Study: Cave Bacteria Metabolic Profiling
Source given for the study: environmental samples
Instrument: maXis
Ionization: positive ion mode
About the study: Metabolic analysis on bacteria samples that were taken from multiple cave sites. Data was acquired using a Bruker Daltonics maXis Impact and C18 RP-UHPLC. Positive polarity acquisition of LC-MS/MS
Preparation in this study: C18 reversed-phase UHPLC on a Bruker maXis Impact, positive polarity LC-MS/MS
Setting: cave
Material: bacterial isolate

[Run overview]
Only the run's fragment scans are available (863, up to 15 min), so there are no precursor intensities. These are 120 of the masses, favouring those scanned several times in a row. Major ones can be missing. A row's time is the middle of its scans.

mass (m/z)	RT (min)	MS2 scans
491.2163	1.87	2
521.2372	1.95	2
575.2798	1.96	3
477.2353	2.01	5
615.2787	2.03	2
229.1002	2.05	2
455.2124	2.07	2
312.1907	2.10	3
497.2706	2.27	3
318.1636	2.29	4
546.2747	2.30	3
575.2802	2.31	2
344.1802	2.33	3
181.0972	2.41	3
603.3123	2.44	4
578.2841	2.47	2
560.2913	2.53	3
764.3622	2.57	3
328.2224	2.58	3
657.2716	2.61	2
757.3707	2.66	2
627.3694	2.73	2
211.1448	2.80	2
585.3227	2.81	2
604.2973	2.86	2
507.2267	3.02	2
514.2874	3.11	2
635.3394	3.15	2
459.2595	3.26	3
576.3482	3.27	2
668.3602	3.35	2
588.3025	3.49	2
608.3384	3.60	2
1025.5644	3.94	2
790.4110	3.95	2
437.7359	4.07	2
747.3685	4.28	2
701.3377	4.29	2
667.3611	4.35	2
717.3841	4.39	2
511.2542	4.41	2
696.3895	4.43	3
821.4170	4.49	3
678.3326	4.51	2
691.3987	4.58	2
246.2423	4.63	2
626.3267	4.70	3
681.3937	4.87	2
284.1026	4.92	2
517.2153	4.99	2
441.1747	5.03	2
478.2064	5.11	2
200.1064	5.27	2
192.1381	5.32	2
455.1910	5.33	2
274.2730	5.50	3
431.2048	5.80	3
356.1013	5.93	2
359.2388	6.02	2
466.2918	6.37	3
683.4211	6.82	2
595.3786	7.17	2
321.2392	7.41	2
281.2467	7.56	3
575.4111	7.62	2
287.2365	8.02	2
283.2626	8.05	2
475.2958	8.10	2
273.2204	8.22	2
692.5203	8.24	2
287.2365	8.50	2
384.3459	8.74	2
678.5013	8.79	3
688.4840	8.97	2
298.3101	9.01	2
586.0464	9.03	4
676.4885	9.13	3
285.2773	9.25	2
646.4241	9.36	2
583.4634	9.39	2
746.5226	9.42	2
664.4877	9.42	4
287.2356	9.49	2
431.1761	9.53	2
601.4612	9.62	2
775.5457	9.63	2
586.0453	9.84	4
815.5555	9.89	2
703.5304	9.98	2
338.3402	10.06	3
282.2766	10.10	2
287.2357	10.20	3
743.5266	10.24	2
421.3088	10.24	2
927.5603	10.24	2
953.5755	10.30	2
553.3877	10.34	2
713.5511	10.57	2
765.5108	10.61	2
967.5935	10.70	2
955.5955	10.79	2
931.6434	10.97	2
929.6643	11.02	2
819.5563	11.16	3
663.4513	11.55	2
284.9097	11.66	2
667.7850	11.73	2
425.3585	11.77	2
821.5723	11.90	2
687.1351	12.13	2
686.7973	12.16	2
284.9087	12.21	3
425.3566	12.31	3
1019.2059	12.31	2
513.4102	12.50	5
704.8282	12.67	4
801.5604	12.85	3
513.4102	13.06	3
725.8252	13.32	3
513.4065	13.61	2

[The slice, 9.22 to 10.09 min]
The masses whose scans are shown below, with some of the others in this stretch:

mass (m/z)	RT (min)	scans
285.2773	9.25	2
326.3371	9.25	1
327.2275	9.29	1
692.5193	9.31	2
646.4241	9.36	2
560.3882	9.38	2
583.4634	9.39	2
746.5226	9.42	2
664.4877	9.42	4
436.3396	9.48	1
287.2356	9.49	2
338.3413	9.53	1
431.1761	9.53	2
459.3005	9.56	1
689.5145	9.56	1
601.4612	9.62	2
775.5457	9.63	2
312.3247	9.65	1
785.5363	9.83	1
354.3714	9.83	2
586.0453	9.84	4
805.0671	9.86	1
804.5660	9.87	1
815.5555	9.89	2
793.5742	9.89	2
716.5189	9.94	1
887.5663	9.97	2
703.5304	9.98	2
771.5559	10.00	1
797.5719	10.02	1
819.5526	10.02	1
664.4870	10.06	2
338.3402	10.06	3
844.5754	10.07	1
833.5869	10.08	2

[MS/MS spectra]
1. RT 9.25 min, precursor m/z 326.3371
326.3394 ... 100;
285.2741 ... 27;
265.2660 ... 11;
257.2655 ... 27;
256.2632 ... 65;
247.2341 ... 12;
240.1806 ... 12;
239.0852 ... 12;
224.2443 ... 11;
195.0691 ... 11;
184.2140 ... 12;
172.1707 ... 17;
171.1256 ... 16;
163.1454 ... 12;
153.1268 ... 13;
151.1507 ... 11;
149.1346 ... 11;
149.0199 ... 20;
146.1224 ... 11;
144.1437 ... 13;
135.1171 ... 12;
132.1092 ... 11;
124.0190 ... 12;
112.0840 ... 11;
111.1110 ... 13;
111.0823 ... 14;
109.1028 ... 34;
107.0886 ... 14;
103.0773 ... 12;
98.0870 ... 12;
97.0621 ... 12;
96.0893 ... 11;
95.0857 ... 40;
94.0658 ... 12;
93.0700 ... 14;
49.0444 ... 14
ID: Fragments with one fitting formula: 111.0823 C7H11O+, 109.1028 C8H13+, 103.0773 C5H11O2+, 94.0658 C6H8N+.

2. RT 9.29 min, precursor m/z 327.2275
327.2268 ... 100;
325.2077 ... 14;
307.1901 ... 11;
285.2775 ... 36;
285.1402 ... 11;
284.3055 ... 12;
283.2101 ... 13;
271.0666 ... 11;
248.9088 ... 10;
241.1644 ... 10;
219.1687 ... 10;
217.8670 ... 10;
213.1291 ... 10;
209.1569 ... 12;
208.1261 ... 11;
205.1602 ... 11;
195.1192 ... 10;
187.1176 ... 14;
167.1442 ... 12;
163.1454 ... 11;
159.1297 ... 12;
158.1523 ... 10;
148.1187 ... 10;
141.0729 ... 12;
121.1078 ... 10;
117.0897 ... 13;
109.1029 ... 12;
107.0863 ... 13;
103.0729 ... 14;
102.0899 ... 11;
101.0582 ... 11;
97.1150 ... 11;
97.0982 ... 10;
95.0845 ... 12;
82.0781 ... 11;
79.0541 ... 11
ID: Ion formula probably C20H32NaO2+. Another ion of the same compound would help confirm this.

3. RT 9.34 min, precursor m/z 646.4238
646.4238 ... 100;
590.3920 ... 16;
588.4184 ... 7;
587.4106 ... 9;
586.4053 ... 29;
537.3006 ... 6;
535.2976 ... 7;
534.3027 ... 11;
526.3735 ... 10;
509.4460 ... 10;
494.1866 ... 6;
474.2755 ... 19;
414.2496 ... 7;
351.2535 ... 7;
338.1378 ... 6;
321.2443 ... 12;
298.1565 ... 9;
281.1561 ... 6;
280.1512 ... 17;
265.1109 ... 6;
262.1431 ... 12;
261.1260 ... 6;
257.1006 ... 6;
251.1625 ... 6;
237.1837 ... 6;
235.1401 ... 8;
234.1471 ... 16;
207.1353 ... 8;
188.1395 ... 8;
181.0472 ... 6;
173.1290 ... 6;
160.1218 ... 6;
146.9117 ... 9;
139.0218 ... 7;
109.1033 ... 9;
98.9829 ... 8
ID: Ion formula probably C35H61NNaO8+. This scan alone may not settle the call. Estimated probability 0.72.
Peak formulas, by exact mass: m/z 181.0472 C7H10NaO4+ | m/z 188.1395 C11H19NNa+ | m/z 207.1353 C11H20NaO2+ | m/z 280.1512 C13H23NNaO4+ | m/z 321.2443 C20H33O3+ | m/z 534.3027 C27H45NNaO8+ | m/z 586.4053 C33H57NNaO6+ (C2H4O2 lost) | m/z 588.4184 C33H59NNaO6+ (C2H2O2 lost) | m/z 646.4238 C35H61NNaO8+ (precursor)

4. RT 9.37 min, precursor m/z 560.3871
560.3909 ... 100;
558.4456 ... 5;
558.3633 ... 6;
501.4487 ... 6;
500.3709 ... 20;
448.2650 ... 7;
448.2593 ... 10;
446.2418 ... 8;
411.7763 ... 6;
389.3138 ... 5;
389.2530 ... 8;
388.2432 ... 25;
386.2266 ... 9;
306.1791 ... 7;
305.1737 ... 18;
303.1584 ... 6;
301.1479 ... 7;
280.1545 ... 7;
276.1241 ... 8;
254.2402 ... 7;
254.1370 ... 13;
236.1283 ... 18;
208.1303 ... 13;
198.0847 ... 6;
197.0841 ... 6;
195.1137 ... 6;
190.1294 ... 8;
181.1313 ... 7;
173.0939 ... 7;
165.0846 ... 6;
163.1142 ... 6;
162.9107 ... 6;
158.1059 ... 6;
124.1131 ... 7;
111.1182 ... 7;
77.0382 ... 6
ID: Ion formula probably C31H55NNaO6+. This scan alone may not settle the call. Estimated probability 0.69.
Peak formulas, by exact mass: m/z 77.0382 C6H5+ | m/z 111.1182 C8H15+ | m/z 124.1131 C8H14N+ | m/z 173.0939 C10H14NaO+ | m/z 208.1303 C10H19NNaO2+ | m/z 386.2266 C21H33NNaO4+ | m/z 388.2432 C21H35NNaO4+ | m/z 448.2650 C23H39NNaO6+ | m/z 500.3709 C29H51NNaO4+ (C2H4O2 lost) | m/z 560.3909 C31H55NNaO6+ (precursor)

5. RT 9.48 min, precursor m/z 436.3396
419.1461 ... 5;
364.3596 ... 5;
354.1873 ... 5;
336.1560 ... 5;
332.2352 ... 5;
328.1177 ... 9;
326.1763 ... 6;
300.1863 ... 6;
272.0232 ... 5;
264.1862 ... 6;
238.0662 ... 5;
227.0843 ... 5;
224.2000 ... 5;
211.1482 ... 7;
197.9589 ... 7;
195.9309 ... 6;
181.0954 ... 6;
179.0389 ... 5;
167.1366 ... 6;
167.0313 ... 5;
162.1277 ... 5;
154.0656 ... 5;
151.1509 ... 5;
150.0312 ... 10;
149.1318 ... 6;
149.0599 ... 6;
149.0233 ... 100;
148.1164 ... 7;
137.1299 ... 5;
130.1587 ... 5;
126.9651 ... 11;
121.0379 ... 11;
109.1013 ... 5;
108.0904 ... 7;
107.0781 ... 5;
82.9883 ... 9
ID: Ion formula probably C26H46NO4+. This scan alone may not settle the call. Estimated probability 0.85.
Peak formulas, by exact mass: m/z 109.1013 C8H13+ | m/z 130.1587 C8H20N+ | m/z 149.0233 C8H5O3+ | m/z 149.0599 C9H9O2+ | m/z 149.1318 C11H17+ | m/z 154.0656 C11H8N+ | m/z 162.1277 C11H16N+ | m/z 211.1482 C16H19+ | m/z 224.2000 C14H26NO+ | m/z 364.3596 C24H46NO+ (C2O3 lost)
Possible structures for C26H42O4 [M+NH4]+ (probability): Diisononyl phthalate, CC(C)CCCCCCOC(=O)c1ccccc1C(=O)OCCCCCCC(C)C 0.13 | Octyl decyl phthalate, CCCCCCCCCCOC(=O)c1ccccc1C(=O)OCCCCCCCC 0.05 | Dinonyl phthalate, CCCCCCCCCOC(=O)c1ccccc1C(=O)OCCCCCCCCC 0.05 | other 0.77

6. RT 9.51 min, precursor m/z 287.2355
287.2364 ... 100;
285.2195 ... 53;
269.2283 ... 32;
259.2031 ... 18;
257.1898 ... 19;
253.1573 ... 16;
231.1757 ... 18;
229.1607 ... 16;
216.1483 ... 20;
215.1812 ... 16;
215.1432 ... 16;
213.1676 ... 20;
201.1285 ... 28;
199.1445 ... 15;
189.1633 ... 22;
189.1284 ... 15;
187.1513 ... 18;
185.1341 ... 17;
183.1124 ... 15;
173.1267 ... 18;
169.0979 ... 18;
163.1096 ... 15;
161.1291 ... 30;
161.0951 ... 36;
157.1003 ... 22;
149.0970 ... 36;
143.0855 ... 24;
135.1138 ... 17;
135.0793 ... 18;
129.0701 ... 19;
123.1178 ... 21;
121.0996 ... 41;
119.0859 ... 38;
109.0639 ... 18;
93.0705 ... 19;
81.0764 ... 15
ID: Ion formula probably C20H31O+. Estimated probability 0.86.
Peak formulas, by exact mass: m/z 93.0705 C7H9+ | m/z 109.0639 C7H9O+ | m/z 119.0859 C9H11+ | m/z 121.0996 C9H13+ | m/z 123.1178 C9H15+ | m/z 129.0701 C10H9+ | m/z 135.0793 C9H11O+ | m/z 143.0855 C11H11+ | m/z 149.0970 C10H13O+ | m/z 157.1003 C12H13+ | m/z 161.0951 C11H13O+ | m/z 185.1341 C14H17+ | m/z 189.1284 C13H17O+ (C7H14 lost) | m/z 189.1633 C14H21+ (C6H10O lost) | m/z 201.1285 C14H17O+ (C6H14 lost) | m/z 215.1432 C15H19O+ (C5H12 lost) | m/z 215.1812 C16H23+ (C4H8O lost) | m/z 229.1607 C16H21O+ (C4H10 lost) | m/z 231.1757 C16H23O+ (C4H8 lost) | m/z 257.1898 C18H25O+ (C2H6 lost) | m/z 259.2031 C18H27O+ (C2H4 lost) | m/z 269.2283 C20H29+ (H2O lost) | m/z 287.2364 C20H31O+ (precursor)

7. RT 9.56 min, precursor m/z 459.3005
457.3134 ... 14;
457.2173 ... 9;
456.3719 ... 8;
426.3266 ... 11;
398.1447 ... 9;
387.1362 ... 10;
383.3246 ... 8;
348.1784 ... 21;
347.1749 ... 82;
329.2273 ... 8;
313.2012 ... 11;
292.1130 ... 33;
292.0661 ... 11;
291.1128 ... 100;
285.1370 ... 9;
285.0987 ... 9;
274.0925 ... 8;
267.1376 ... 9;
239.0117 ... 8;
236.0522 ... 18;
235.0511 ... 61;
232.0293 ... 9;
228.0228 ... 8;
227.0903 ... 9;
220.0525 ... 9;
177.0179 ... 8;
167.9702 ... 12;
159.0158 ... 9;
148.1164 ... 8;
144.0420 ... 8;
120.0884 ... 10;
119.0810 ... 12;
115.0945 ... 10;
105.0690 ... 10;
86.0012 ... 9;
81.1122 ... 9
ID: Tentatively Bialamicol, C=CCc1cc(-c2cc(CC=C)c(O)c(CN(CC)CC)c2)cc(CN(CC)CC)c1O (C28H40N2O2, [M+Na]+). This scan alone may not settle the call. Estimated probability 0.54.
Peak formulas, by exact mass: m/z 119.0810 C4H11N2O2+ | m/z 144.0420 C7H7NNaO+ | m/z 159.0158 C6H4N2NaO2+ | m/z 285.1370 C18H18N2Na+ | m/z 291.1128 C16H16N2NaO2+ | m/z 347.1749 C20H24N2NaO2+
Possible structures for C28H40N2O2 [M+Na]+ (probability): Bialamicol, C=CCc1cc(-c2cc(CC=C)c(O)c(CN(CC)CC)c2)cc(CN(CC)CC)c1O 0.54 | other 0.46

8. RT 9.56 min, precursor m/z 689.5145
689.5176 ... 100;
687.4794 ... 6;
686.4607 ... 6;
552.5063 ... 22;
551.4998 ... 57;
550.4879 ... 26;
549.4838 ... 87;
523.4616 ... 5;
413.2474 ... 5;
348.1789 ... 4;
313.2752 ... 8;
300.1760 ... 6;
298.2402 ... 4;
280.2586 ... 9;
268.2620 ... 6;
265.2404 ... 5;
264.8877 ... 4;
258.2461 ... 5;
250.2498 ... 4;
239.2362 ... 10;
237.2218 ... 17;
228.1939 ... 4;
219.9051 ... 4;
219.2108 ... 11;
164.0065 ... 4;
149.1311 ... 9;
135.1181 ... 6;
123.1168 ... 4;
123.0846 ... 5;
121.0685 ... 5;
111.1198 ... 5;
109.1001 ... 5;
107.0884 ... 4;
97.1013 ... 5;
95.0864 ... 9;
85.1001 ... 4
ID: Ion C38H74O8P+, likely [M+H]+ of C38H73O8P; structure open. Estimated probability 0.74. Likely class: Glycerophospholipids.
Peak formulas, by exact mass: m/z 85.1001 C6H13+ | m/z 95.0864 C7H11+ | m/z 97.1013 C7H13+ | m/z 109.1001 C8H13+ | m/z 123.1168 C9H15+ | m/z 135.1181 C10H15+ | m/z 149.1311 C11H17+ | m/z 219.2108 C16H27+ | m/z 237.2218 C16H29O+ | m/z 239.2362 C16H31O+ | m/z 313.2752 C19H37O3+ | m/z 689.5176 C38H74O8P+ (precursor)
Possible structures for C38H73O8P [M+H]+ (probability): CCCCCCC=CCCCCCCCC(=O)OC(COC(=O)CCCCCCCCCCCCCCC)COP(=O)(O)OCCC 0.20 | CCCCCCCCC=CCCCCCCCC(=O)OC(COC(=O)CCCCCCCCCCCCCCC)COP(=O)(O)OC 0.05 | other 0.75

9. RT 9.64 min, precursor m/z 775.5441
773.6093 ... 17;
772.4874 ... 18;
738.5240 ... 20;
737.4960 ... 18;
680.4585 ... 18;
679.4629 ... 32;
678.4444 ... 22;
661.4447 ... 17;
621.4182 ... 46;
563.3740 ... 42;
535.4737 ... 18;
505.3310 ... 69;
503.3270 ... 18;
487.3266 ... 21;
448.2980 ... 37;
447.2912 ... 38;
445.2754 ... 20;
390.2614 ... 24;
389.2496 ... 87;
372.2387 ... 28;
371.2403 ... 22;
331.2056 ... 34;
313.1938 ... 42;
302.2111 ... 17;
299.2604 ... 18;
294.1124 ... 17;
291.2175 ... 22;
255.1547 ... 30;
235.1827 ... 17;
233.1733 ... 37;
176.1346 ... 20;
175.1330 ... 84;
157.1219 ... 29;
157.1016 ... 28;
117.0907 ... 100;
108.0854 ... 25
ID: Ion formula probably C42H80O10P+. This scan alone may not settle the call. Estimated probability 0.72.
Peak formulas, by exact mass: m/z 117.0907 C6H13O2+ | m/z 157.1016 C12H13+ | m/z 157.1219 C9H17O2+ | m/z 175.1330 C9H19O3+ | m/z 233.1733 C12H25O4+ | m/z 291.2175 C15H31O5+ | m/z 299.2604 C18H35O3+ | m/z 505.3310 C26H50O7P+ | m/z 535.4737 C34H63O4+ | m/z 621.4182 C32H62O9P+ | m/z 661.4447 C35H66O9P+

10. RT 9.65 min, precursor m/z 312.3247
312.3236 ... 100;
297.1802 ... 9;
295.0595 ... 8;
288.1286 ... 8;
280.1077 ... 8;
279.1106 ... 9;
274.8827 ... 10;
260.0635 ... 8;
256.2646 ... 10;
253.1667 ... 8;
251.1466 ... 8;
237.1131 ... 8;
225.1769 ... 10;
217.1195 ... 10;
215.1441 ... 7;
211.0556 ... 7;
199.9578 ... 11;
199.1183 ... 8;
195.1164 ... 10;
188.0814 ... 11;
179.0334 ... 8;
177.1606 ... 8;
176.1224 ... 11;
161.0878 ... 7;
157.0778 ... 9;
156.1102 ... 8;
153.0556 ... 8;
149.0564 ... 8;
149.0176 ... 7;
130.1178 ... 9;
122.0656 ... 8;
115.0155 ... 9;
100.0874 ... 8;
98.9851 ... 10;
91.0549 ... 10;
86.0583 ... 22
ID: Ion formula probably C20H42NO+. This scan alone may not settle the call.

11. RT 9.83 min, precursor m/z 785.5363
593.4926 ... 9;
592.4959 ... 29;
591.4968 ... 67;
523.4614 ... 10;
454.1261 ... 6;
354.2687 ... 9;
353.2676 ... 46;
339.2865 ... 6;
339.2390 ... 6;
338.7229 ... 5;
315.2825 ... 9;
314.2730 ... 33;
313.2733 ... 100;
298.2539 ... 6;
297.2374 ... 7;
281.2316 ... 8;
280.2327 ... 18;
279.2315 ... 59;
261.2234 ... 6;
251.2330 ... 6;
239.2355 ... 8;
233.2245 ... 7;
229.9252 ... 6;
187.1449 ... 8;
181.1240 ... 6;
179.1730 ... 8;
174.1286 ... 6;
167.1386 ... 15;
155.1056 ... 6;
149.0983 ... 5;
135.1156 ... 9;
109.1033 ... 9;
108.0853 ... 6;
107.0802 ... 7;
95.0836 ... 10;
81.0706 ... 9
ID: Ion formula probably C41H79NaO10P+.
Peak formulas, by exact mass: m/z 81.0706 C6H9+ | m/z 181.1240 C11H17O2+ | m/z 239.2355 C16H31O+ | m/z 251.2330 C15H32NaO+ | m/z 261.2234 C18H29O+ | m/z 313.2733 C19H37O3+

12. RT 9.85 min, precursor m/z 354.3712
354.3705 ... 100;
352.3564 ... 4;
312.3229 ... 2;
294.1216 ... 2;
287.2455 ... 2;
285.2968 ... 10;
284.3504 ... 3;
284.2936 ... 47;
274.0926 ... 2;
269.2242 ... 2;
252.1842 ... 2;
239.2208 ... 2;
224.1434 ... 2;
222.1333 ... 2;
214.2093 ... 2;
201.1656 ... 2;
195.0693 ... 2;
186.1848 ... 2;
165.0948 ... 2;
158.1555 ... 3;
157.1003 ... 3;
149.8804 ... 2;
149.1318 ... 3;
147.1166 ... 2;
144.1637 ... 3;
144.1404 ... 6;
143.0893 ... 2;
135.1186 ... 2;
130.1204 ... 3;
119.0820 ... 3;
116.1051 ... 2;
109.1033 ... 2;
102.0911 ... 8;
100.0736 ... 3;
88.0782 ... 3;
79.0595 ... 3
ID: Ion C23H48NO+, likely [M+H]+ of C23H47NO; structure open. Estimated probability 0.85.
Peak formulas, by exact mass: m/z 102.0911 C5H12NO+ | m/z 135.1186 C10H15+ | m/z 149.1318 C11H17+ | m/z 158.1555 C9H20NO+ | m/z 186.1848 C11H24NO+ | m/z 284.2936 C18H38NO+ (C5H10 lost) | m/z 312.3229 C20H42NO+ (C3H6 lost) | m/z 354.3705 C23H48NO+ (precursor)
Possible structures for C23H47NO [M+H]+ (probability): amylamine-C18:0, CCCCCCCCCCCCCCCCCC(=O)NCCCCC 0.13 | N-(3-methylbutyl)octadecanamide, CCCCCCCCCCCCCCCCCC(=O)NCCC(C)C 0.08 | other 0.79

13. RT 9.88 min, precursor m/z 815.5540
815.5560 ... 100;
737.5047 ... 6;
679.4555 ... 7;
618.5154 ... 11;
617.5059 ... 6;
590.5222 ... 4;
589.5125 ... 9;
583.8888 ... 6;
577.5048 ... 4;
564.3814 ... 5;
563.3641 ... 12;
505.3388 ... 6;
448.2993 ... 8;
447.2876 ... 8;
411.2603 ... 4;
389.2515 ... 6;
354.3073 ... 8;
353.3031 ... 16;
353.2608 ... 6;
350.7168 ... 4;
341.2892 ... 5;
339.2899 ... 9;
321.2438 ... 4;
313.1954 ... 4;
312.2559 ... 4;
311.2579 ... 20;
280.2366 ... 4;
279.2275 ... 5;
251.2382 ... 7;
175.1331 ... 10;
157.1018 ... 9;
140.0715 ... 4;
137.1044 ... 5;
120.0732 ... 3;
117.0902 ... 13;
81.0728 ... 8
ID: Mass differences fit C6H6 to 737.5047. Fragments with one fitting formula: 157.1018 C12H13+.

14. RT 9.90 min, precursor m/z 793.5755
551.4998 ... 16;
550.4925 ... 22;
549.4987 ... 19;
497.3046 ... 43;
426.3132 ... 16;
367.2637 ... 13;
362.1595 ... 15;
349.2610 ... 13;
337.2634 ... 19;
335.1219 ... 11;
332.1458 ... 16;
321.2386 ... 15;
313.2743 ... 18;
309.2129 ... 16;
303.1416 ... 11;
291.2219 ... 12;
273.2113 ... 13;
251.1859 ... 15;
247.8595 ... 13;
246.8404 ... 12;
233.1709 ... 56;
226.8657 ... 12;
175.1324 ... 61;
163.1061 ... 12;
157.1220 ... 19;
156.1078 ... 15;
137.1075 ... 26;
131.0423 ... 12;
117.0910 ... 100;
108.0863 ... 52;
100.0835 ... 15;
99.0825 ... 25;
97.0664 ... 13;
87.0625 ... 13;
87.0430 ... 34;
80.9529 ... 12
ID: Fragments with one fitting formula: 163.1061 C6H15N2O3+, 97.0664 C6H9O+, 87.0430 C4H7O2+.

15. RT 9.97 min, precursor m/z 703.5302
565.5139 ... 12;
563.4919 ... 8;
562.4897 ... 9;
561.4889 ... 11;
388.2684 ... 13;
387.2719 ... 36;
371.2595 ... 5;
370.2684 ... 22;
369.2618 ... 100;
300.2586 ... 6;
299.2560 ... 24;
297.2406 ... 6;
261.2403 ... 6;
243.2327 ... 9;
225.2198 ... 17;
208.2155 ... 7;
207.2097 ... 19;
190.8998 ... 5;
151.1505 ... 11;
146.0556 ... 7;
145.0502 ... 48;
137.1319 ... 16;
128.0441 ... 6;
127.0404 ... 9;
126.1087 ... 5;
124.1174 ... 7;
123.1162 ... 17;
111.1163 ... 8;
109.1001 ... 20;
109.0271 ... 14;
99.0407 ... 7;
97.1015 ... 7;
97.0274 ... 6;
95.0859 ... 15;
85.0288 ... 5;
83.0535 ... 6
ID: Ion C39H75O10+, likely [M+H]+ of C39H74O10; structure open. Estimated probability 0.80.
Peak formulas, by exact mass: m/z 85.0288 C4H5O2+ | m/z 95.0859 C7H11+ | m/z 97.0274 C5H5O2+ | m/z 97.1015 C7H13+ | m/z 109.0271 C6H5O2+ | m/z 109.1001 C8H13+ | m/z 111.1163 C8H15+ | m/z 123.1162 C9H15+ | m/z 127.0404 C6H7O3+ | m/z 137.1319 C10H17+ | m/z 145.0502 C6H9O4+ | m/z 207.2097 C15H27+ | m/z 225.2198 C15H29O+ | m/z 243.2327 C15H31O2+ | m/z 261.2403 C15H33O3+ | m/z 297.2406 C18H33O3+ | m/z 299.2560 C18H35O3+ | m/z 371.2595 C24H35O3+ | m/z 387.2719 C21H39O6+ | m/z 561.4889 C36H65O4+ | m/z 563.4919 C32H67O7+ | m/z 565.5139 C36H69O4+

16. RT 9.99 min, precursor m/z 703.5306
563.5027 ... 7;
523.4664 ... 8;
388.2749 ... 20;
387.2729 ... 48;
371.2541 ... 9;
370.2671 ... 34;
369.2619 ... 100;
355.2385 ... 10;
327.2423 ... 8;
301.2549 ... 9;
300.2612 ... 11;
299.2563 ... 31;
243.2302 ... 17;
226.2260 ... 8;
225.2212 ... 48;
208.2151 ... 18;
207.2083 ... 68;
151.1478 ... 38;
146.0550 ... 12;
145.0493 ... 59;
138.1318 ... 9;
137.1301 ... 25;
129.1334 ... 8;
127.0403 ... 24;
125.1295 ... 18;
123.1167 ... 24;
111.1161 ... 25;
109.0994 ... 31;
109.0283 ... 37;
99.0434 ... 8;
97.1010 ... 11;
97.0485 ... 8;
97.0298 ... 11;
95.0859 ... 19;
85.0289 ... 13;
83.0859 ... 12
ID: Ion C39H75O10+, likely [M+H]+ of C39H74O10; structure open. Estimated probability 0.81.
Peak formulas, by exact mass: m/z 83.0859 C6H11+ | m/z 85.0289 C4H5O2+ | m/z 95.0859 C7H11+ | m/z 97.0298 C5H5O2+ | m/z 97.1010 C7H13+ | m/z 99.0434 C5H7O2+ | m/z 109.0283 C6H5O2+ | m/z 109.0994 C8H13+ | m/z 111.1161 C8H15+ | m/z 123.1167 C9H15+ | m/z 127.0403 C6H7O3+ | m/z 145.0493 C6H9O4+ | m/z 151.1478 C11H19+ | m/z 225.2212 C15H29O+ | m/z 243.2302 C15H31O2+ | m/z 299.2563 C18H35O3+ | m/z 301.2549 C21H33O+ | m/z 355.2385 C27H31+ | m/z 371.2541 C24H35O3+ | m/z 387.2729 C21H39O6+ | m/z 523.4664 C33H63O4+ | m/z 563.5027 C36H67O4+

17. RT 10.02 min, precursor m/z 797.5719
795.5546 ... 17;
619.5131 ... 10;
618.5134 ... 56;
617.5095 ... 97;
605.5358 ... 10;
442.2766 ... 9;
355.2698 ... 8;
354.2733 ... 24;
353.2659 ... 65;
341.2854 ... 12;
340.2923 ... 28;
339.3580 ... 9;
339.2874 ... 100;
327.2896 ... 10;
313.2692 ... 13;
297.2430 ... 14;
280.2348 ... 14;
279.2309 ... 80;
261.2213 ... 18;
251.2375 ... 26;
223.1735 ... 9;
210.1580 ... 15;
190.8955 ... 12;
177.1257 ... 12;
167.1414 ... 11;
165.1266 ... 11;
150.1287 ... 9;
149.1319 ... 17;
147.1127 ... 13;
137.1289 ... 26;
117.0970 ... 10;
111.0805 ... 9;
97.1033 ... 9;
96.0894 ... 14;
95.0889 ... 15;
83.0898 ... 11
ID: Mass differences fit C6H12O6 to 617.5095. Fragments with one fitting formula: 150.1287 C10H16N+.

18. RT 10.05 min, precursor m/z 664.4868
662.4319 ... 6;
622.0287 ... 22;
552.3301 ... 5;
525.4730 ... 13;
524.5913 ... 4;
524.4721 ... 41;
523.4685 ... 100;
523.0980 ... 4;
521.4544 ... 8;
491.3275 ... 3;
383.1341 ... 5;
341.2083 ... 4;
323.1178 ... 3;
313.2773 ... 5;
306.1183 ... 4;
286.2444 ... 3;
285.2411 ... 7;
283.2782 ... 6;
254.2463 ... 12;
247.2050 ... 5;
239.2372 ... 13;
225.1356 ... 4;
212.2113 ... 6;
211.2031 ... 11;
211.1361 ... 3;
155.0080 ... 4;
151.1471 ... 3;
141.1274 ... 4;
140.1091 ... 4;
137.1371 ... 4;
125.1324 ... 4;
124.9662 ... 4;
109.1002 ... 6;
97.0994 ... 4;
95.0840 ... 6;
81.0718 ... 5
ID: Likely the lipid PE 30:0 (C35H70NO8P, [M+H]+). This scan alone may not settle the call. Estimated probability 0.74.
Peak formulas, by exact mass: m/z 81.0718 C6H9+ | m/z 95.0840 C7H11+ | m/z 109.1002 C8H13+ | m/z 141.1274 C9H17O+ | m/z 239.2372 C16H31O+ | m/z 247.2050 C17H27O+ | m/z 254.2463 C16H32NO+ | m/z 285.2411 C17H33O3+ | m/z 523.4685 C33H63O4+

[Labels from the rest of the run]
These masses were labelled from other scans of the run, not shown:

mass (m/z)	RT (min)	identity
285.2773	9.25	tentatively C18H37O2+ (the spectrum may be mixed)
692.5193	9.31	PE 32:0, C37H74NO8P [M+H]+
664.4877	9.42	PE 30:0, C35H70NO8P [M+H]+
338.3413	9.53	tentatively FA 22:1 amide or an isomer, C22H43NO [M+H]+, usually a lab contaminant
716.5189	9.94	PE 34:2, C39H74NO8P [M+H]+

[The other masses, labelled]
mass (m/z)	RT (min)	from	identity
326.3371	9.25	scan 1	unknown
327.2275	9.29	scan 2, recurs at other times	tentatively C20H32NaO2+ (perhaps background, or a peak's tail)
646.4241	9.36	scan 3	tentatively C35H61NNaO8+
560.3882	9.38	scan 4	tentatively C31H55NNaO6+
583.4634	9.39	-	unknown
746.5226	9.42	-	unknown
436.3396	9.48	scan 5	tentatively C26H46NO4+
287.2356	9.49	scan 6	tentatively C20H31O+
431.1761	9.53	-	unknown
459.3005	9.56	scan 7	tentatively Bialamicol, C28H40N2O2 [M+Na]+
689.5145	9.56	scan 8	probably C38H73O8P [M+H]+
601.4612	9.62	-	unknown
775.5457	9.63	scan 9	tentatively C42H80O10P+
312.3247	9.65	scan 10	tentatively C20H42NO+
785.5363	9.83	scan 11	tentatively C41H79NaO10P+
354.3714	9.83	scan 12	probably C23H47NO [M+H]+
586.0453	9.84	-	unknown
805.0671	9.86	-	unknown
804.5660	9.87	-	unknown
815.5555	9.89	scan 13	unknown
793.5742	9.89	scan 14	unknown
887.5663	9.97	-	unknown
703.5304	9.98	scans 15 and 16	probably C39H74O10 [M+H]+
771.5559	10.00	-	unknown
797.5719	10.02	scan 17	unknown
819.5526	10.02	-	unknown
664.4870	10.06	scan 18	likely PE 30:0, C35H70NO8P [M+H]+
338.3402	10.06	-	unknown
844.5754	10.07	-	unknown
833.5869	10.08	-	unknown